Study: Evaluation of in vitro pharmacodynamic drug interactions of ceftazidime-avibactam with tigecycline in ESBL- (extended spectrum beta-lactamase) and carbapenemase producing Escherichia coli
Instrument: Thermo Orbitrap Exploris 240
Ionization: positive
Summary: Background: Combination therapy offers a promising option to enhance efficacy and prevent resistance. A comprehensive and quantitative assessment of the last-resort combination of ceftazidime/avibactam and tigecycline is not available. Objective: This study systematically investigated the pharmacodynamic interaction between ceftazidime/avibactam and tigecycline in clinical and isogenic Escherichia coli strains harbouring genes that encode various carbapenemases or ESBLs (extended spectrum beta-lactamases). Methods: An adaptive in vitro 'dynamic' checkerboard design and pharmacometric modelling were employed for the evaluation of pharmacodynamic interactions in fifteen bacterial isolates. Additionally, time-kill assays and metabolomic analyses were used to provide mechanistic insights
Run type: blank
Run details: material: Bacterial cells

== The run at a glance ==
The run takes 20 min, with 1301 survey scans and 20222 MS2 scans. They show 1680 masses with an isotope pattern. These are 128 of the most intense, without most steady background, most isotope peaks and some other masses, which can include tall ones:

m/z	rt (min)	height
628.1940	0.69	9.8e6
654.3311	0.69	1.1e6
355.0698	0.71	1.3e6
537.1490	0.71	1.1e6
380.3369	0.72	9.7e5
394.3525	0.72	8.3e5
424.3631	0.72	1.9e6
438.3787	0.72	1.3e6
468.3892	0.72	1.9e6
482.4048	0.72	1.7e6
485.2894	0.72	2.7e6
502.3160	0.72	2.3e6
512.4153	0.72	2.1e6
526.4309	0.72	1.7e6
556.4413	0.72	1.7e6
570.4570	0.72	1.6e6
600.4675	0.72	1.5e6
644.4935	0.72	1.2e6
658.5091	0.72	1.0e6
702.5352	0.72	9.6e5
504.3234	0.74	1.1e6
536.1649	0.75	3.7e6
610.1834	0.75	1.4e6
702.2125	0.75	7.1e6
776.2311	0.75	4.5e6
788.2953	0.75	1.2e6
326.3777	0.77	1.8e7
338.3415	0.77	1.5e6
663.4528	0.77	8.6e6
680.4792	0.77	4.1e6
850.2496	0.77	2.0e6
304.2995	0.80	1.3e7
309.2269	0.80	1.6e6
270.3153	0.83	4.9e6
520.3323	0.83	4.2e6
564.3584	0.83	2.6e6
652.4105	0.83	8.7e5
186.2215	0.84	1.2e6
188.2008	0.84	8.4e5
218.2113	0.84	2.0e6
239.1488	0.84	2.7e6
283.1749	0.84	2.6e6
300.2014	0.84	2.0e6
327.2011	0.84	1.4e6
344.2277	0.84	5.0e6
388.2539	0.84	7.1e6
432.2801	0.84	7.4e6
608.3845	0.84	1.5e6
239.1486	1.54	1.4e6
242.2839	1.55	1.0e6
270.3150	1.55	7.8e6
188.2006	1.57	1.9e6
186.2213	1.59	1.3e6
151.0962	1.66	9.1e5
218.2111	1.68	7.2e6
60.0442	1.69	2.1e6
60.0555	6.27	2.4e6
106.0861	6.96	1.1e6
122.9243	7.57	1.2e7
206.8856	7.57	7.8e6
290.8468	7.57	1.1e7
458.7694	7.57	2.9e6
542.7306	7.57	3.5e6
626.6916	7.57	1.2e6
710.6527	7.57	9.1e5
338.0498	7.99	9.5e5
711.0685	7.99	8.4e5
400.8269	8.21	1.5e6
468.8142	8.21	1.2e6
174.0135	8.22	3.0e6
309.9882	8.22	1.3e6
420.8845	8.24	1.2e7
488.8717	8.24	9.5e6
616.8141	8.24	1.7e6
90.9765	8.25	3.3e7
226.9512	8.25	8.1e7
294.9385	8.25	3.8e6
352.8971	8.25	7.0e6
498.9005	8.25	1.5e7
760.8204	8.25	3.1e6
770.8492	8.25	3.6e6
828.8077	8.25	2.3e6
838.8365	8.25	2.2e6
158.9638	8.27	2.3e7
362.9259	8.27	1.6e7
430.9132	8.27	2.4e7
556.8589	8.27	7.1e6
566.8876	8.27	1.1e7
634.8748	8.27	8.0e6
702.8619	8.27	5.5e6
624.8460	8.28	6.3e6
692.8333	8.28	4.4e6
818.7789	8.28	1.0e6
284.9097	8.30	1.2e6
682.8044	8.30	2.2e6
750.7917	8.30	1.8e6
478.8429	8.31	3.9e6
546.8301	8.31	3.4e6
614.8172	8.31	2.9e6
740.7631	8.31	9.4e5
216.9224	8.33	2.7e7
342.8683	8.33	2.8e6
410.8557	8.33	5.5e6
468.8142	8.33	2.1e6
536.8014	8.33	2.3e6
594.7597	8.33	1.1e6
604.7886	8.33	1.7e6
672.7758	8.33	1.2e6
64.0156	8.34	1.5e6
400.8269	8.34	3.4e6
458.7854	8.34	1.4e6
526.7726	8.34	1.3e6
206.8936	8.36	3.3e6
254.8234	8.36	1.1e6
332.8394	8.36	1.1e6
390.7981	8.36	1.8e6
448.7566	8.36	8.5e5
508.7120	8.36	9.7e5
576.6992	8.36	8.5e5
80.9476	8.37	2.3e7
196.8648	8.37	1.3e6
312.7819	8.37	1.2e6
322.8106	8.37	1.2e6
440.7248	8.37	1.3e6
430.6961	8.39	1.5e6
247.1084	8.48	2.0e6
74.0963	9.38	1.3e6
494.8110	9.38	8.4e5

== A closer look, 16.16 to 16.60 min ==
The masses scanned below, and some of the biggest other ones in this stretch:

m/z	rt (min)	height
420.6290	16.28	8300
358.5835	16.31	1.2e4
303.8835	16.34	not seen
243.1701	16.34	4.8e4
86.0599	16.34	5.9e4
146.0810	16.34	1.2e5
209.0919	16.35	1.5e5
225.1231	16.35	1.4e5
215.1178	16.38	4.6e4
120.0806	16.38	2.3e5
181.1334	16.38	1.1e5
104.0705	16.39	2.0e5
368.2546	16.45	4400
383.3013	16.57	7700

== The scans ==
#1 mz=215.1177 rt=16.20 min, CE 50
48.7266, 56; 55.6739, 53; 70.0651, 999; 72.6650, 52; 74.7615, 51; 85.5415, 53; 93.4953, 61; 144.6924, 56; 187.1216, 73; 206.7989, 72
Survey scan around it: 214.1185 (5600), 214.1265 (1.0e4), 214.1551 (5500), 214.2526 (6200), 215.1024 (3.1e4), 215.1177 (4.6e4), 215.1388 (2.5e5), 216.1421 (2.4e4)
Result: Likely formula C13H14N2O ([M+H]+, ion C13H15N2O+). Confidence 0.74. The spectrum may be mixed.
Peak assignments: m/z 70.0651 C4H8N+

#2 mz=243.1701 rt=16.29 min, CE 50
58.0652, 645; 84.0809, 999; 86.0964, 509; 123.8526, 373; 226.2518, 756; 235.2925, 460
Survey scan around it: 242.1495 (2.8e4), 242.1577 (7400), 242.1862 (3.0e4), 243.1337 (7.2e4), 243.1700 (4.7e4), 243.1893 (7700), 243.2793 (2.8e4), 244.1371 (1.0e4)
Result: Tentative composition C12H23N2O3+. Confidence 0.53. The spectrum may be mixed.
Peak assignments: m/z 86.0964 C5H12N+; m/z 84.0809 C5H10N+; m/z 58.0652 C3H8N+

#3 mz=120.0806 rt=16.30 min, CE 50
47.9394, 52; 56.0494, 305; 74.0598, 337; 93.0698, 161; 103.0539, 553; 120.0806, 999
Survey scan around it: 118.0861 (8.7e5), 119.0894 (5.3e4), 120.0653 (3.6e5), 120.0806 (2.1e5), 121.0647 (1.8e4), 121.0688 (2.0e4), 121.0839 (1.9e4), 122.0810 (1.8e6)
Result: The ion is C8H10N+. May be an in-source fragment. Confidence 1.00.
Peak assignments: m/z 120.0806 precursor; m/z 103.0539 C8H7+; m/z 93.0698 C7H9+; m/z 56.0494 C3H6N+

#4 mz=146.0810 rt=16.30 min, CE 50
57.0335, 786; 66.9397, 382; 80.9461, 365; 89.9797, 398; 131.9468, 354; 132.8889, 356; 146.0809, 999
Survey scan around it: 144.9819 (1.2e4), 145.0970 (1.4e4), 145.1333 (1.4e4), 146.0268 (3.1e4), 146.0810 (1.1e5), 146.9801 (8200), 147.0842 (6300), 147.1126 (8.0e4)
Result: Tentative composition C6H12NO3+. Much of the strong signal is not assigned to this ion.

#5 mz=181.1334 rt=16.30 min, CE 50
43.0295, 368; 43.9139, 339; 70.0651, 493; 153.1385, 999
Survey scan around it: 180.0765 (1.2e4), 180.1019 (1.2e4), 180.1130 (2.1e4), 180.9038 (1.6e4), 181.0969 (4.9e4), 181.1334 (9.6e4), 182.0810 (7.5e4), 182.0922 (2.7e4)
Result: The ion is C10H17N2O+. Confidence 0.97.
Peak assignments: m/z 153.1385 C9H17N2+; m/z 70.0651 C4H8N+
Candidates for C10H16N2O [M+H]+, with the chance of each: Smipine, O=CN1CCCCC1C1=NCCC1 0.12; C=C(C)N(C)C1CCC=CNC1=O (in silico) 0.07; 2-(3,4-dihydro-2H-pyrrol-4-yl)piperidine-1-carbaldehyde, O=CN1CCCCC1C1C=NCC1 0.05; something else 0.76

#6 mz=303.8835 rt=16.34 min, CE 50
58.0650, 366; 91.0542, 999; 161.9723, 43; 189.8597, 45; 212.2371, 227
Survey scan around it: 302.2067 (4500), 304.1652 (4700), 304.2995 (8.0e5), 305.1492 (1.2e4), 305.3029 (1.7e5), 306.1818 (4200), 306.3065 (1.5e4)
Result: Unassigned.

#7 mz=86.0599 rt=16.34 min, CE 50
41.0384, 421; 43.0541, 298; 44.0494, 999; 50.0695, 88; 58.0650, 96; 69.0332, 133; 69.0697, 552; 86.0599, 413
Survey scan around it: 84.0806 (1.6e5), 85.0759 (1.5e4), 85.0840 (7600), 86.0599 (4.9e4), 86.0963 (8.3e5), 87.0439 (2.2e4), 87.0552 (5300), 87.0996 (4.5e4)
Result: Likely formula C4H7NO ([M+H]+, ion C4H8NO+). Confidence 0.89. The spectrum may be mixed.
Peak assignments: m/z 86.0599 precursor; m/z 69.0332 C4H5O+; m/z 58.0650 C3H8N+; m/z 44.0494 C2H6N+; m/z 43.0541 C3H7+; m/z 41.0384 C3H5+
Candidates for C4H7NO [M+H]+, with the chance of each: pyrrolidin-3-one, O=C1CCNC1 0.10; 2-methylazetidin-3-one, CC1NCC1=O 0.03; something else 0.87

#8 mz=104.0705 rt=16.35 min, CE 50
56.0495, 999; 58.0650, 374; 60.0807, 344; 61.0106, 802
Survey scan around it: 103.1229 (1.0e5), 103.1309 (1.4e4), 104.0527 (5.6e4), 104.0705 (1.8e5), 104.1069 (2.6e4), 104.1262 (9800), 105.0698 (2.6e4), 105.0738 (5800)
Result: Likely formula C4H9NO2 ([M+H]+, ion C4H10NO2+). Confidence 0.84.
Peak assignments: m/z 60.0807 C3H10N+; m/z 58.0650 C3H8N+; m/z 56.0495 C3H6N+
Candidates for C4H9NO2 [M+H]+, with the chance of each: (3-aminooxetan-3-yl)methanol, NC1(CO)COC1 0.11; something else 0.89

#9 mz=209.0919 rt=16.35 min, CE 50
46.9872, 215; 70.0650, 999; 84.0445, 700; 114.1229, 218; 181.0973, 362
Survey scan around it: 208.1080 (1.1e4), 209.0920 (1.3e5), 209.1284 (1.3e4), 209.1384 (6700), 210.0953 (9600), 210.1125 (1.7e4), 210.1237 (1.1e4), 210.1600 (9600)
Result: Tentative composition C10H13N2O3+. Confidence 0.90.
Peak assignments: m/z 181.0973 C9H13N2O2+; m/z 84.0445 C4H6NO+; m/z 70.0650 C4H8N+

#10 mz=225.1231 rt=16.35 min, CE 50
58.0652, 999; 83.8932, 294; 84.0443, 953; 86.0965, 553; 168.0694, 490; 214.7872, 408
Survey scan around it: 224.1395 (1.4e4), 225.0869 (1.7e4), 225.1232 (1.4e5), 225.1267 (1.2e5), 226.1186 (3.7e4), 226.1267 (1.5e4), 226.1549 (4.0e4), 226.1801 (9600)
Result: The ion is C11H17N2O3+. This scan alone may not settle the call. Confidence 0.97. The spectrum may be mixed.
Peak assignments: m/z 86.0965 C5H12N+; m/z 84.0443 C4H6NO+; m/z 58.0652 C3H8N+

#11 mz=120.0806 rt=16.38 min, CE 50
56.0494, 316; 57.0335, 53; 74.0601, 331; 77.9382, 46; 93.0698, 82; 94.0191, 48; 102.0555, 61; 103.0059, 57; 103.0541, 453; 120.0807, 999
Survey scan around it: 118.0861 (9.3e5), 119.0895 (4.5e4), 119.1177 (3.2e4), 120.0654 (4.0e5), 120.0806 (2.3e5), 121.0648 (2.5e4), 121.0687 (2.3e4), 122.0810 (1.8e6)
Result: The ion is C8H10N+. May be an in-source fragment. Confidence 1.00.
Peak assignments: m/z 120.0807 precursor; m/z 103.0541 C8H7+; m/z 93.0698 C7H9+; m/z 56.0494 C3H6N+

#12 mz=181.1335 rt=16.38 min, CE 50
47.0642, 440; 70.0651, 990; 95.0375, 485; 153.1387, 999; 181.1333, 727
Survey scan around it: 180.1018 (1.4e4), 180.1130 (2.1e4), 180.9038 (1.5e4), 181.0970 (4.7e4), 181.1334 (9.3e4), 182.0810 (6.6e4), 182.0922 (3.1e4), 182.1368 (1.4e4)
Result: The ion is C10H17N2O+. Confidence 0.90.
Peak assignments: m/z 181.1333 precursor; m/z 153.1387 C9H17N2+; m/z 95.0375 C5H5NO+•; m/z 70.0651 C4H8N+
Candidates for C10H16N2O [M+H]+, with the chance of each: Smipine, O=CN1CCCCC1C1=NCCC1 0.28; 2-(3,4-dihydro-2H-pyrrol-4-yl)piperidine-1-carbaldehyde, O=CN1CCCCC1C1C=NCC1 0.09; something else 0.63

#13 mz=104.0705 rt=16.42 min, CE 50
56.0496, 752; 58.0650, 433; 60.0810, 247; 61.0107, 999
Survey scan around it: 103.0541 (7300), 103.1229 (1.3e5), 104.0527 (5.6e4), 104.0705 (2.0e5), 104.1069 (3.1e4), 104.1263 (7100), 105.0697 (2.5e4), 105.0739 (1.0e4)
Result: Likely formula C4H9NO2 ([M+H]+, ion C4H10NO2+). Confidence 0.84.
Peak assignments: m/z 60.0810 C3H10N+; m/z 58.0650 C3H8N+; m/z 56.0496 C3H6N+
Candidates for C4H9NO2 [M+H]+, with the chance of each: (3-aminooxetan-3-yl)methanol, NC1(CO)COC1 0.11; something else 0.89

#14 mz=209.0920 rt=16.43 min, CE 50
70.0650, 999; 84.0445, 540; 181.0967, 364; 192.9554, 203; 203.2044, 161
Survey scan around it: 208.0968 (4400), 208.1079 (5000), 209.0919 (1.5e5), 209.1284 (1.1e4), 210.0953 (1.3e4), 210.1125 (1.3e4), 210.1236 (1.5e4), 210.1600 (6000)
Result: The ion is C10H13N2O3+. Confidence 0.90.
Peak assignments: m/z 181.0967 C9H13N2O2+; m/z 84.0445 C4H6NO+; m/z 70.0650 C4H8N+

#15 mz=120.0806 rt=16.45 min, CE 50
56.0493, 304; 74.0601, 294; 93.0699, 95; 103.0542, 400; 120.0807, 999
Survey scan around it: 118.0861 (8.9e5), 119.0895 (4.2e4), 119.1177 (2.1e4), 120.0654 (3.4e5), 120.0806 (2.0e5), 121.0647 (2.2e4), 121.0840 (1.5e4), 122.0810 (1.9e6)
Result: The ion is C8H10N+. May be an in-source fragment. Confidence 1.00.
Peak assignments: m/z 120.0807 precursor; m/z 103.0542 C8H7+; m/z 93.0699 C7H9+; m/z 56.0493 C3H6N+

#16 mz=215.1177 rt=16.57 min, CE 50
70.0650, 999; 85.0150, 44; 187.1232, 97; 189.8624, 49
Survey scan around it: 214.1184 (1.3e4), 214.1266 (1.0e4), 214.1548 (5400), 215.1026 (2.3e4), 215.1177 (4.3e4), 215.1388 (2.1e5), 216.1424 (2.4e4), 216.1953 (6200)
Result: Likely formula C13H14N2O ([M+H]+, ion C13H15N2O+). Confidence 0.77. The spectrum may be mixed.
Peak assignments: m/z 187.1232 C12H15N2+; m/z 70.0650 C4H8N+

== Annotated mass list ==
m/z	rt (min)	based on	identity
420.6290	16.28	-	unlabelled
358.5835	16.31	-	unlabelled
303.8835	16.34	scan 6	unlabelled
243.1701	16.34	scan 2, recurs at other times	tentatively C12H23N2O3+ (the spectrum may be mixed) (perhaps background, or a peak's tail)
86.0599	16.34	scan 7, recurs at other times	probably C4H7NO [M+H]+ (the spectrum may be mixed) (perhaps background, or a peak's tail)
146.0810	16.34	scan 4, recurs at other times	tentatively C6H12NO3+ (the spectrum may be mixed) (perhaps background, or a peak's tail)
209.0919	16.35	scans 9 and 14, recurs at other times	tentatively C10H13N2O3+ (perhaps background, or a peak's tail)
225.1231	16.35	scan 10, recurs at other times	probably C11H17N2O3+ (the spectrum may be mixed) (perhaps background, or a peak's tail)
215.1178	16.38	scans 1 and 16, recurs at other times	probably C13H14N2O [M+H]+ (the spectrum may be mixed) (perhaps background, or a peak's tail)
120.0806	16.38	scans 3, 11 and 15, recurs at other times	C8H10N+ (perhaps background, or a peak's tail)
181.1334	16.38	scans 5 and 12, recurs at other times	C10H17N2O+ (perhaps background, or a peak's tail)
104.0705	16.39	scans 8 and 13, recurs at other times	probably C4H9NO2 [M+H]+ (perhaps background, or a peak's tail)
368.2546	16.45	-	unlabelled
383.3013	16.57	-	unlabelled